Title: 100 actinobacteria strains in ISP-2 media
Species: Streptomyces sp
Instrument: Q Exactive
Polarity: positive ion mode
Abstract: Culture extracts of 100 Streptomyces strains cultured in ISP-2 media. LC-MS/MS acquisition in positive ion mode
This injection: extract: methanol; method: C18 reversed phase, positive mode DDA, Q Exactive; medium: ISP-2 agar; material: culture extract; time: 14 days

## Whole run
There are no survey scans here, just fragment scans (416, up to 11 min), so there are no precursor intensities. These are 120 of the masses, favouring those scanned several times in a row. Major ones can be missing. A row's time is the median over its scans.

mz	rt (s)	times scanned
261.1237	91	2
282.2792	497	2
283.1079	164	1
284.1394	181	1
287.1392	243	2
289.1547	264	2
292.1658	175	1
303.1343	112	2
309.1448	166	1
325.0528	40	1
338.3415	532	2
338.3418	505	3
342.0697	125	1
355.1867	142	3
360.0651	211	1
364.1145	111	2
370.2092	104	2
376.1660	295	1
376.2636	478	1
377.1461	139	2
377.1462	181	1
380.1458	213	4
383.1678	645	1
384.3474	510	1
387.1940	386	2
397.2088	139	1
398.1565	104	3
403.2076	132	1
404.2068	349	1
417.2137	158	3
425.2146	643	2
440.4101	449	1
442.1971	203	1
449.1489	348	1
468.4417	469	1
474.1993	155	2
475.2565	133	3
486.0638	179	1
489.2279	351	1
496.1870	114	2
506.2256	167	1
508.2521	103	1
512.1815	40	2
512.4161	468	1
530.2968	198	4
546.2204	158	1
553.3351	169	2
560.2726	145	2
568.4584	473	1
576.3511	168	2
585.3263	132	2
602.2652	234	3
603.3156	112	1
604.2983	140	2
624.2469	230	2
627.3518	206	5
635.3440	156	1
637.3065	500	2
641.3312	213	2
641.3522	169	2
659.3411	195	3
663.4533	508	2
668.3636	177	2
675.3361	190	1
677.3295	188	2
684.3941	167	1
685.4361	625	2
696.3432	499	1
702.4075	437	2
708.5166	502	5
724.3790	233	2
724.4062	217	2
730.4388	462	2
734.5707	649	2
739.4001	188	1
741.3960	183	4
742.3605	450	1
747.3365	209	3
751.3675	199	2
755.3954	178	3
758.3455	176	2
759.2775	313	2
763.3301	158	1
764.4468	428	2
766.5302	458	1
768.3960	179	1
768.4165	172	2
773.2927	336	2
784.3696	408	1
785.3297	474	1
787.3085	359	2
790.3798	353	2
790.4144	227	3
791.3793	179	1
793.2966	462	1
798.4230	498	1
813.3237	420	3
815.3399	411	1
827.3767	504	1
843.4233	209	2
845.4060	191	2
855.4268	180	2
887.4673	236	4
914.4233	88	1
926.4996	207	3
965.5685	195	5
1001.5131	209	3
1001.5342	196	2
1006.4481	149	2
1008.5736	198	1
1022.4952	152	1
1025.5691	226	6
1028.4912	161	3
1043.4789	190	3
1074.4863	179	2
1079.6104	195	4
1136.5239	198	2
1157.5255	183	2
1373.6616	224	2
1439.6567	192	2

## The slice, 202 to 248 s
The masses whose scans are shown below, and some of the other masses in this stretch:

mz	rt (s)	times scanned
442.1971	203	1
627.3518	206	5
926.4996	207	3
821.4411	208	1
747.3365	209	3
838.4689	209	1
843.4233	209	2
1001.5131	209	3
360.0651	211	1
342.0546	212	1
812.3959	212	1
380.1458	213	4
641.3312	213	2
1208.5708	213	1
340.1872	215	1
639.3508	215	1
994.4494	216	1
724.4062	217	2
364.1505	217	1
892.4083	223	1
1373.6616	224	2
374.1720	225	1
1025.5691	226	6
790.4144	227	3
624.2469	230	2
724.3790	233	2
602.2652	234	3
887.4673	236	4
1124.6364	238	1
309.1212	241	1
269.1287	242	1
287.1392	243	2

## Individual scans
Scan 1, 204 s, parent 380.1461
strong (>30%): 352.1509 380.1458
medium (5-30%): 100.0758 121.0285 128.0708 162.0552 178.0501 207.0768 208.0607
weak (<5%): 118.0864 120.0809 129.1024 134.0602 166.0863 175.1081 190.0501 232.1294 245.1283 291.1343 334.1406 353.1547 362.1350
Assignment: C17H22N3O7+; most likely C17H21N3O7 as [M+H]+. No structure assigned.
Ranked candidates for C17H21N3O7 [M+H]+: O=CN(O)CCCCC(NC(=O)C1COC(c2ccccc2O)=N1)C(=O)O (in silico) (10%) | something else (90%)
Peaks: 380.1458 C17H22N3O7+ (precursor) | 362.1350 C17H20N3O6+ | 352.1509 C16H22N3O6+ | 334.1406 C16H20N3O5+ | 291.1343 C15H19N2O4+ | 245.1283 C14H17N2O2+ | 232.1294 C9H18N3O4+ | 208.0607 C10H10NO4+ | 207.0768 C10H11N2O3+ | 190.0501 C10H8NO3+ | 178.0501 C9H8NO3+ | 175.1081 C7H15N2O3+ | 166.0863 C9H12NO2+ | 162.0552 C9H8NO2+ | 134.0602 C8H8NO+ | 129.1024 C6H13N2O+ | 128.0708 C6H10NO2+ | 121.0285 C7H5O2+ | 120.0809 C8H10N+ | 118.0864 C5H12NO2+ | 100.0758 C5H10NO+

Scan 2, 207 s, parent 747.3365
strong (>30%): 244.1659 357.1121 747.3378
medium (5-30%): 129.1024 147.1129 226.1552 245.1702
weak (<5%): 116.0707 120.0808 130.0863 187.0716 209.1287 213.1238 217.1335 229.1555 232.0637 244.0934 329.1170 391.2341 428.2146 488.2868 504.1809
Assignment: Small ions: 147.1129 C6H15N2O2+, 129.1024 C6H13N2O+.

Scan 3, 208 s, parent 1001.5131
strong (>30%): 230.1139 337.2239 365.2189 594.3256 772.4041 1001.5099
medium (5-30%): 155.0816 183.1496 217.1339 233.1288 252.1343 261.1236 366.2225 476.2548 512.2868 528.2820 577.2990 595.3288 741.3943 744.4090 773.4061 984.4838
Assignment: [M+H]+ of C50H68N10O12; a weak lead is CCC(C)C(NC(=O)C1CCCN1C(=O)CNC(=O)C1CCCN1C(=O)C(Cc1ccccc1)NC(=O)C1CCCN1C(=O)C(N)Cc1ccc(O)cc1)C(=O)N1CCCC1C(=O)NC(CC(N)=O)C(=O)O or something close to it. Likely class: Carboxylic acids and derivatives.
Ranked candidates for C50H68N10O12 [M+H]+: CCC(C)C(NC(=O)C1CCCN1C(=O)CNC(=O)C1CCCN1C(=O)C(Cc1ccccc1)NC(=O)C1CCCN1C(=O)C(N)Cc1ccc(O)cc1)C(=O)N1CCCC1C(=O)NC(CC(N)=O)C(=O)O (38%) | something else (62%)
Peaks: 1001.5099 C50H69N10O12+ (precursor) | 984.4838 C50H66N9O12+ | 261.1236 C14H17N2O3+ | 252.1343 C12H18N3O3+ | 233.1288 C13H17N2O2+ | 217.1339 C13H17N2O+ | 183.1496 C10H19N2O+ | 155.0816 C7H11N2O2+

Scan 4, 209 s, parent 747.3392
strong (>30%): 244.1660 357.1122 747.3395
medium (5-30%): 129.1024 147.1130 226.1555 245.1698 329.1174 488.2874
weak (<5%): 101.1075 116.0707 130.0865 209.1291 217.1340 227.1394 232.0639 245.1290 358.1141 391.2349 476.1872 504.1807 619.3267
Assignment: Small ions: 147.1130 C6H15N2O2+, 129.1024 C6H13N2O+.

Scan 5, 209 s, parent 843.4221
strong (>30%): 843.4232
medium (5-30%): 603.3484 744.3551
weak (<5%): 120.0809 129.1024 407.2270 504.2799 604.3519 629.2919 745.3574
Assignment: C38H60N8NaO12+; most likely C38H60N8O12 as [M+Na]+. No structure assigned. This ion alone may not settle the call.
Peaks: 843.4232 C38H60N8NaO12+ (precursor) | 129.1024 C6H13N2O+ | 120.0809 C8H10N+

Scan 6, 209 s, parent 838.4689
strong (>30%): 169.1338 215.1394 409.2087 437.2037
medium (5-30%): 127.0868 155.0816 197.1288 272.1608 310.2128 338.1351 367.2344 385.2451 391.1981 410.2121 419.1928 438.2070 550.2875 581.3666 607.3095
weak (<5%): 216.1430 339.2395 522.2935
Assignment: Appears at about the same time as scan 5, and the two masses fit one molecule, C38H60N8O12, as [M+Na]+ there and [M+NH4]+ here. Going by this scan only: Small ions: 169.1338 C9H17N2O+, 155.0816 C7H11N2O2+, 127.0868 C6H11N2O+.

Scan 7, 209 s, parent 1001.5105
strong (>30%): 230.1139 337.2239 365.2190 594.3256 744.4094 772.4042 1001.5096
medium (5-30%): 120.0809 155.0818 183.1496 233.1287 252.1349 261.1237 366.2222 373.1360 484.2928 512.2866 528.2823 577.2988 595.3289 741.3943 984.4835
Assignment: [M+H]+ of C50H68N10O12; a weak lead is CCC(C)C(NC(=O)C1CCCN1C(=O)CNC(=O)C1CCCN1C(=O)C(Cc1ccccc1)NC(=O)C1CCCN1C(=O)C(N)Cc1ccc(O)cc1)C(=O)N1CCCC1C(=O)NC(CC(N)=O)C(=O)O or something close to it. Likely class: Carboxylic acids and derivatives.
Ranked candidates for C50H68N10O12 [M+H]+: CCC(C)C(NC(=O)C1CCCN1C(=O)CNC(=O)C1CCCN1C(=O)C(Cc1ccccc1)NC(=O)C1CCCN1C(=O)C(N)Cc1ccc(O)cc1)C(=O)N1CCCC1C(=O)NC(CC(N)=O)C(=O)O (38%) | something else (62%)
Peaks: 1001.5096 C50H69N10O12+ (precursor) | 984.4835 C50H66N9O12+ | 261.1237 C14H17N2O3+ | 252.1349 C12H18N3O3+ | 233.1287 C13H17N2O2+ | 183.1496 C10H19N2O+ | 155.0818 C7H11N2O2+ | 120.0809 C8H10N+

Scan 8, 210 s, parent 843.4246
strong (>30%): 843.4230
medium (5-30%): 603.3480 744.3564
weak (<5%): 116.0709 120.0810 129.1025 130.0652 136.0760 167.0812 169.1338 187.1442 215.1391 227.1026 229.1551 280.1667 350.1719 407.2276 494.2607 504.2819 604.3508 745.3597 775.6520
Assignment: C38H60N8NaO12+; most likely C38H60N8O12 as [M+Na]+. No structure assigned. This ion alone may not settle the call.
Peaks: 843.4230 C38H60N8NaO12+ (precursor) | 215.1391 C10H19N2O3+ | 187.1442 C9H19N2O2+ | 169.1338 C9H17N2O+ | 167.0812 C8H11N2O2+ | 136.0760 C8H10NO+ | 130.0652 C9H8N+ | 129.1025 C6H13N2O+ | 120.0810 C8H10N+ | 116.0709 C5H10NO2+

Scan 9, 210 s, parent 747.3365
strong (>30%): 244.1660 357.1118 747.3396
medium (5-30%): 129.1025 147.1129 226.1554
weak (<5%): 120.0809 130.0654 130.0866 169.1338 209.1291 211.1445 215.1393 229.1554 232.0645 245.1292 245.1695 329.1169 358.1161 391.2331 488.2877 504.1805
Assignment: Small ions: 147.1129 C6H15N2O2+, 129.1025 C6H13N2O+.

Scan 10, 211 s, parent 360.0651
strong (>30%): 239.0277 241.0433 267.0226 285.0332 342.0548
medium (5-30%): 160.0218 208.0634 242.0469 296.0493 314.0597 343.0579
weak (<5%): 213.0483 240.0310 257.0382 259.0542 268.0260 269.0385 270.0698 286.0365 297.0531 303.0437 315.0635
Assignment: Likely Indolokine A8, O=C(O)CNC(=O)C1=NC(C(=O)O)=C(c2c[nH]c3ccccc23)SC1 (C16H13N3O5S, [M+H]+). Likely class: Carboxylic acids and derivatives.
Ranked candidates for C16H13N3O5S [M+H]+: Indolokine A8, O=C(O)CNC(=O)C1=NC(C(=O)O)=C(c2c[nH]c3ccccc23)SC1 (74%) | something else (26%)
Peaks: 342.0548 C16H12N3O4S+ | 314.0597 C15H12N3O3S+ | 296.0493 C15H10N3O2S+ | 285.0332 C14H9N2O3S+ (piece *C(=O)C1=NC(C(=O)O)=C(c2c[nH]c3ccccc23)SC1) | 241.0433 C13H9N2OS+ | 239.0277 C13H7N2OS+ | 160.0218 C9H6NS+

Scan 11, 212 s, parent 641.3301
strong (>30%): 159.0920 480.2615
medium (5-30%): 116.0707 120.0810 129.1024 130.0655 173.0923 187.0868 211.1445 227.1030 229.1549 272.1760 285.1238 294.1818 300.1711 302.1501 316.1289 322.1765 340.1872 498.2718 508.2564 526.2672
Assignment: Small ions: 159.0920 C10H11N2+, 130.0655 C9H8N+, 129.1024 C6H13N2O+, 120.0810 C8H10N+, 116.0707 C5H10NO2+.

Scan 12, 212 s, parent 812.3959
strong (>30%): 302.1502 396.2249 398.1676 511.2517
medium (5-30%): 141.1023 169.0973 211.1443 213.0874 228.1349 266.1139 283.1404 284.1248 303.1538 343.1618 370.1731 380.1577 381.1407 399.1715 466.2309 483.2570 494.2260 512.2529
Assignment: C38H54N9O11+; most likely C38H53N9O11 as [M+H]+. No structure assigned.
Peaks: 302.1502 C16H20N3O3+ | 228.1349 C10H18N3O3+ | 211.1443 C11H19N2O2+ | 169.0973 C8H13N2O2+ | 141.1023 C7H13N2O+

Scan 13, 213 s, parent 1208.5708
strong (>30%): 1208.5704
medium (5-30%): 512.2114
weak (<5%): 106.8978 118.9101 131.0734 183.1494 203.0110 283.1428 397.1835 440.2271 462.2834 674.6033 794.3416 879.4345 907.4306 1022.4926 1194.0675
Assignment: Ion formula probably C54H86N11O16S2+. This ion alone may not settle the call.
Peaks: 1208.5704 C54H86N11O16S2+ (precursor) | 183.1494 C10H19N2O+ | 131.0734 C9H9N+•

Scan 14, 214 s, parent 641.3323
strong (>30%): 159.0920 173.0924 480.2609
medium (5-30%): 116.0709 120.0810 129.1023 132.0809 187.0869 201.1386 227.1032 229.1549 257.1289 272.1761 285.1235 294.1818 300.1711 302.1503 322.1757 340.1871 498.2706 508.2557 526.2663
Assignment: Small ions: 159.0920 C10H11N2+, 132.0809 C9H10N+, 129.1023 C6H13N2O+, 120.0810 C8H10N+, 116.0709 C5H10NO2+.

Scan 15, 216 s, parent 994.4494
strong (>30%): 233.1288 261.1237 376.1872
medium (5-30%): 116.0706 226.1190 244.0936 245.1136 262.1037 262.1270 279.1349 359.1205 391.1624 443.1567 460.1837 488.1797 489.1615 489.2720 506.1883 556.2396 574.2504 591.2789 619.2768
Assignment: Ion formula probably C47H64N9O15+.
Peaks: 261.1237 C14H17N2O3+ | 233.1288 C13H17N2O2+ | 226.1190 C10H16N3O3+ | 116.0706 C5H10NO2+

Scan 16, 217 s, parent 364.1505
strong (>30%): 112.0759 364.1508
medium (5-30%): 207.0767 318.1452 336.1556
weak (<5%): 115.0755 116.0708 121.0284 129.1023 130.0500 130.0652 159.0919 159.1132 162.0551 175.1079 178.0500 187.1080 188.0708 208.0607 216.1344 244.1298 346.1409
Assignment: Tentatively Transvalencin Z, O=CNCCCCC(NC(=O)C1COC(c2ccccc2O)=N1)C(=O)O (C17H21N3O6, [M+H]+). Likely class: Carboxylic acids and derivatives.
Ranked candidates for C17H21N3O6 [M+H]+: Transvalencin Z, O=CNCCCCC(NC(=O)C1COC(c2ccccc2O)=N1)C(=O)O (69%) | something else (31%)
Peaks: 364.1508 C17H22N3O6+ (precursor) | 346.1409 C17H20N3O5+ | 336.1556 C16H22N3O5+ | 318.1452 C16H20N3O4+ | 244.1298 C10H18N3O4+ | 216.1344 C9H18N3O3+ | 208.0607 C10H10NO4+ | 207.0767 C10H11N2O3+ | 188.0708 C11H10NO2+ | 187.1080 C8H15N2O3+ | 178.0500 C9H8NO3+ | 162.0551 C9H8NO2+ | 130.0652 C9H8N+ | 130.0500 C5H8NO3+ | 129.1023 C6H13N2O+ | 121.0284 C7H5O2+ | 116.0708 C5H10NO2+ | 112.0759 C6H10NO+

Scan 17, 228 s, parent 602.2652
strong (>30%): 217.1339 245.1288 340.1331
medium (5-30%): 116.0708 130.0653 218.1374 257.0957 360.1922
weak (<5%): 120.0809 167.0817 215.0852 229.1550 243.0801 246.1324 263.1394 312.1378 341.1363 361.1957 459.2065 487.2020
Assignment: C29H40N5O7S+; most likely C29H39N5O7S as [M+H]+. No structure assigned.
Ranked candidates for C29H39N5O7S [M+H]+: CSCCC(NC(=O)C1CCC(=O)N1)C(=O)N1CCCC1C(=O)NC(Cc1ccccc1)C(=O)N1CCCC1C(=O)O (in silico) (22%) | something else (78%)
Peaks: 459.2065 C23H31N4O4S+ | 340.1331 C15H22N3O4S+ | 263.1394 C14H19N2O3+ | 245.1288 C14H17N2O2+ | 217.1339 C13H17N2O+ | 130.0653 C9H8N+ | 116.0708 C5H10NO2+

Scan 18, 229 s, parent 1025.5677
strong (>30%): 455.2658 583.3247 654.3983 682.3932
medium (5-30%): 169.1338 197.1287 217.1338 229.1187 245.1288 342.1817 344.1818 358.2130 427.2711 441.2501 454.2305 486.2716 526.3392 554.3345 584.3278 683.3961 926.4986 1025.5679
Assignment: Ion formula probably C50H77N10O13+.
Peaks: 1025.5679 C50H77N10O13+ (precursor) | 926.4986 C45H68N9O12+ | 358.2130 C20H28N3O3+ | 342.1817 C19H24N3O3+ | 245.1288 C14H17N2O2+ | 217.1338 C13H17N2O+ | 197.1287 C10H17N2O2+ | 169.1338 C9H17N2O+

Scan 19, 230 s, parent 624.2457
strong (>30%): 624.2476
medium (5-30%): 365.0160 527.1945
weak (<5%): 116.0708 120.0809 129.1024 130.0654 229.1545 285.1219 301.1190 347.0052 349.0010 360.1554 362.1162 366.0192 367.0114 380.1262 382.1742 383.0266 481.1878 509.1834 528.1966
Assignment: Elutes with scan 17, and the two masses fit one molecule, C29H39N5O7S, as [M+H]+ there and [M+Na]+ here. That would make the ion C29H39N5NaO7S+.
Peaks: 624.2476 C29H39N5NaO7S+ (precursor) | 365.0160 C11H10N4NaO7S+ | 347.0052 C11H8N4NaO6S+ | 130.0654 C9H8N+ | 129.1024 C6H13N2O+ | 120.0809 C8H10N+ | 116.0708 C5H10NO2+

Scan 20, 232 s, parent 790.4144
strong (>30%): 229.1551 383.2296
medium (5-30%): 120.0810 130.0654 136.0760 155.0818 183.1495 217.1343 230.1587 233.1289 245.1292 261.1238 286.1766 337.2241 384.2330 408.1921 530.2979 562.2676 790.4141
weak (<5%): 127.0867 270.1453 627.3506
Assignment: Likely CCC(C)C(NC(=O)C1CCCN1C(=O)CNC(=O)C1CCCN1C(=O)C(Cc1ccccc1)NC(=O)C1CCCN1C(=O)C(N)Cc1ccc(O)cc1)C(=O)O or a close isomer (C41H55N7O9, [M+H]+).
Peaks: 790.4141 C41H56N7O9+ (precursor) | 562.2676 C30H36N5O6+ | 530.2979 C27H40N5O6+ | 337.2241 C17H29N4O3+ | 261.1238 C14H17N2O3+ | 245.1292 C14H17N2O2+ | 233.1289 C13H17N2O2+ | 229.1551 C11H21N2O3+ | 217.1343 C13H17N2O+ | 183.1495 C10H19N2O+ | 155.0818 C7H11N2O2+ | 136.0760 C8H10NO+ | 130.0654 C9H8N+ | 127.0867 C6H11N2O+ | 120.0810 C8H10N+

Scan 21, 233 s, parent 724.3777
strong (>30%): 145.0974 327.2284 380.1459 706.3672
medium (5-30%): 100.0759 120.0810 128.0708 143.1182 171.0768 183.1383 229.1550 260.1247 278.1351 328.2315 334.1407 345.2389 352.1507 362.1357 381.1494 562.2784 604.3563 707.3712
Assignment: Formula candidates: C43H51FN3O6+, score 0.75; C37H55N3NaO10+, score 0.11. Top candidate: [M+H]+ of C43H50FN3O6. Under C43H51FN3O6+: fragment formulas: 706.3672 C43H49FN3O5+, 380.1459 C26H19FNO+, 345.2389 C17H33N2O5+, 229.1550 C11H21N2O3+, 183.1383 C11H19O2+, 145.0974 C6H13N2O2+, 143.1182 C7H15N2O+, 128.0708 C6H10NO2+, 100.0759 C5H10NO+. Mass differences fit H2O to 706.3672.

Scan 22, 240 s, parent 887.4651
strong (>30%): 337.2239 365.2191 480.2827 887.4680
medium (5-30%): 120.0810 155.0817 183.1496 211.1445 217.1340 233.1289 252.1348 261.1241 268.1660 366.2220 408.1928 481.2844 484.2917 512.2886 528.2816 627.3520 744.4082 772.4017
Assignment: C46H63N8O10+; most likely C46H62N8O10 as [M+H]+. No structure assigned. Likely class: Carboxylic acids and derivatives.
Peaks: 887.4680 C46H63N8O10+ (precursor) | 268.1660 C13H22N3O3+ | 261.1241 C14H17N2O3+ | 252.1348 C12H18N3O3+ | 233.1289 C13H17N2O2+ | 217.1340 C13H17N2O+ | 211.1445 C11H19N2O2+ | 183.1496 C10H19N2O+ | 155.0817 C7H11N2O2+ | 120.0810 C8H10N+

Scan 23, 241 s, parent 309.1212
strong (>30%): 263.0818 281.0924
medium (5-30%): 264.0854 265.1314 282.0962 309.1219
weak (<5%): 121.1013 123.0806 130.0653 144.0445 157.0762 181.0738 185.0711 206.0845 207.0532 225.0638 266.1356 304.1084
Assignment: Composition C16H18N2NaO3+; not identified further. This ion alone may not settle the call.

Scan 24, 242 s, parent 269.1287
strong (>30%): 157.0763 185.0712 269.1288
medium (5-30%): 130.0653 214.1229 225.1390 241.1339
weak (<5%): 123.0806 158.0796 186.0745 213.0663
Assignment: C16H17N2O2+; most likely C16H16N2O2 as [M+H]+. No structure assigned.
Ranked candidates for C16H16N2O2 [M+H]+: CC(C)CC1=NC(=Cc2c[nH]c3ccccc23)C(=O)O1 (in silico) (13%) | CC(C)(C)C1=NC(=Cc2c[nH]c3ccccc23)C(=O)O1 (in silico) (6%) | something else (81%)
Peaks: 269.1288 C16H17N2O2+ (precursor) | 241.1339 C15H17N2O+ | 225.1390 C15H17N2+ | 214.1229 C14H16NO+ | 185.0712 C11H9N2O+ | 157.0763 C10H9N2+ | 130.0653 C9H8N+

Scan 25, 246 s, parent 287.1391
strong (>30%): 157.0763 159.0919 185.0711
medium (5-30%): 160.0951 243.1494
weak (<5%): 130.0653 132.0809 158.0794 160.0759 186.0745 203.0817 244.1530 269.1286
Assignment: C16H19N2O3+; most likely C16H18N2O3 as [M+H]+. No structure assigned.
Peaks: 269.1286 C16H17N2O2+ | 243.1494 C15H19N2O+ | 185.0711 C11H9N2O+ | 159.0919 C10H11N2+ | 157.0763 C10H9N2+

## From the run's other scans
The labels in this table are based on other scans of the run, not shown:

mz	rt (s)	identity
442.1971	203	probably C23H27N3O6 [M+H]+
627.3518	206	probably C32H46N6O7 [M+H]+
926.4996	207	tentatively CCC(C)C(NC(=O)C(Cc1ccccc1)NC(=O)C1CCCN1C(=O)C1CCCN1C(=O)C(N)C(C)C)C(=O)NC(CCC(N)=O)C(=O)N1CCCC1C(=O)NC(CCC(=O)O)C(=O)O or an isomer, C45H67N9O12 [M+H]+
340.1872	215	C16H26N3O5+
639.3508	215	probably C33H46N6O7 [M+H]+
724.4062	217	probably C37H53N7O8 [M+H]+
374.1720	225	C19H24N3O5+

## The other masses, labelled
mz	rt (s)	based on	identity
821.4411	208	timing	probably [M+H]+ of the molecule that gives 843.4233 (C38H60N8O12)
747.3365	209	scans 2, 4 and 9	unknown
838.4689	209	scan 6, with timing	probably [M+NH4]+ of the molecule that gives 843.4233 (C38H60N8O12)
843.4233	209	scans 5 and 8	probably C38H60N8O12 [M+Na]+
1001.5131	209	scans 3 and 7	tentatively CCC(C)C(NC(=O)C1CCCN1C(=O)CNC(=O)C1CCCN1C(=O)C(Cc1ccccc1)NC(=O)C1CCCN1C(=O)C(N)Cc1ccc(O)cc1)C(=O)N1CCCC1C(=O)NC(CC(N)=O)C(=O)O or an isomer, C50H68N10O12 [M+H]+
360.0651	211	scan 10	likely Indolokine A8, C16H13N3O5S [M+H]+
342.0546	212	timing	probably [M+H-H2O]+ of the molecule that gives 360.0651 (likely Indolokine A8)
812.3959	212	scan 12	probably C38H53N9O11 [M+H]+
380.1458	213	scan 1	probably C17H21N3O7 [M+H]+
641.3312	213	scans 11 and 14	unknown
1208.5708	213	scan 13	tentatively C54H86N11O16S2+
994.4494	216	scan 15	tentatively C47H64N9O15+
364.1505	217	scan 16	tentatively Transvalencin Z, C17H21N3O6 [M+H]+
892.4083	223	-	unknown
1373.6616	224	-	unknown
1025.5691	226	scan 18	tentatively C50H77N10O13+
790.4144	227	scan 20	likely CCC(C)C(NC(=O)C1CCCN1C(=O)CNC(=O)C1CCCN1C(=O)C(Cc1ccccc1)NC(=O)C1CCCN1C(=O)C(N)Cc1ccc(O)cc1)C(=O)O or an isomer, C41H55N7O9 [M+H]+
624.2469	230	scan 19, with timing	probably [M+Na]+ of the molecule that gives 602.2652 (C29H39N5O7S)
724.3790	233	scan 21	unknown
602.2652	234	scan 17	probably C29H39N5O7S [M+H]+
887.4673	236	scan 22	probably C46H62N8O10 [M+H]+
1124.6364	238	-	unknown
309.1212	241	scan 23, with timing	probably [M+Na]+ of the molecule that gives 287.1392 (C16H18N2O3)
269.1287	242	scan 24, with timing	probably [M+H-H2O]+ of the molecule that gives 287.1392 (C16H18N2O3)
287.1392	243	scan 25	probably C16H18N2O3 [M+H]+

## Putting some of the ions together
- At 209 s, 3 masses probably come from one molecule, C38H60N8O12: 843.4233 [M+Na]+, 821.4411 [M+H]+ and 838.4689 [M+NH4]+.
- At 211 s, 2 masses probably come from one molecule, likely Indolokine A8 (C16H13N3O5S): 360.0651 [M+H]+ and 342.0546 [M+H-H2O]+.
- At 234 s, 2 masses probably come from one molecule, C29H39N5O7S: 602.2652 [M+H]+ and 624.2469 [M+Na]+.
- At 243 s, 3 masses probably come from one molecule, C16H18N2O3: 287.1392 [M+H]+, 309.1212 [M+Na]+ and 269.1287 [M+H-H2O]+.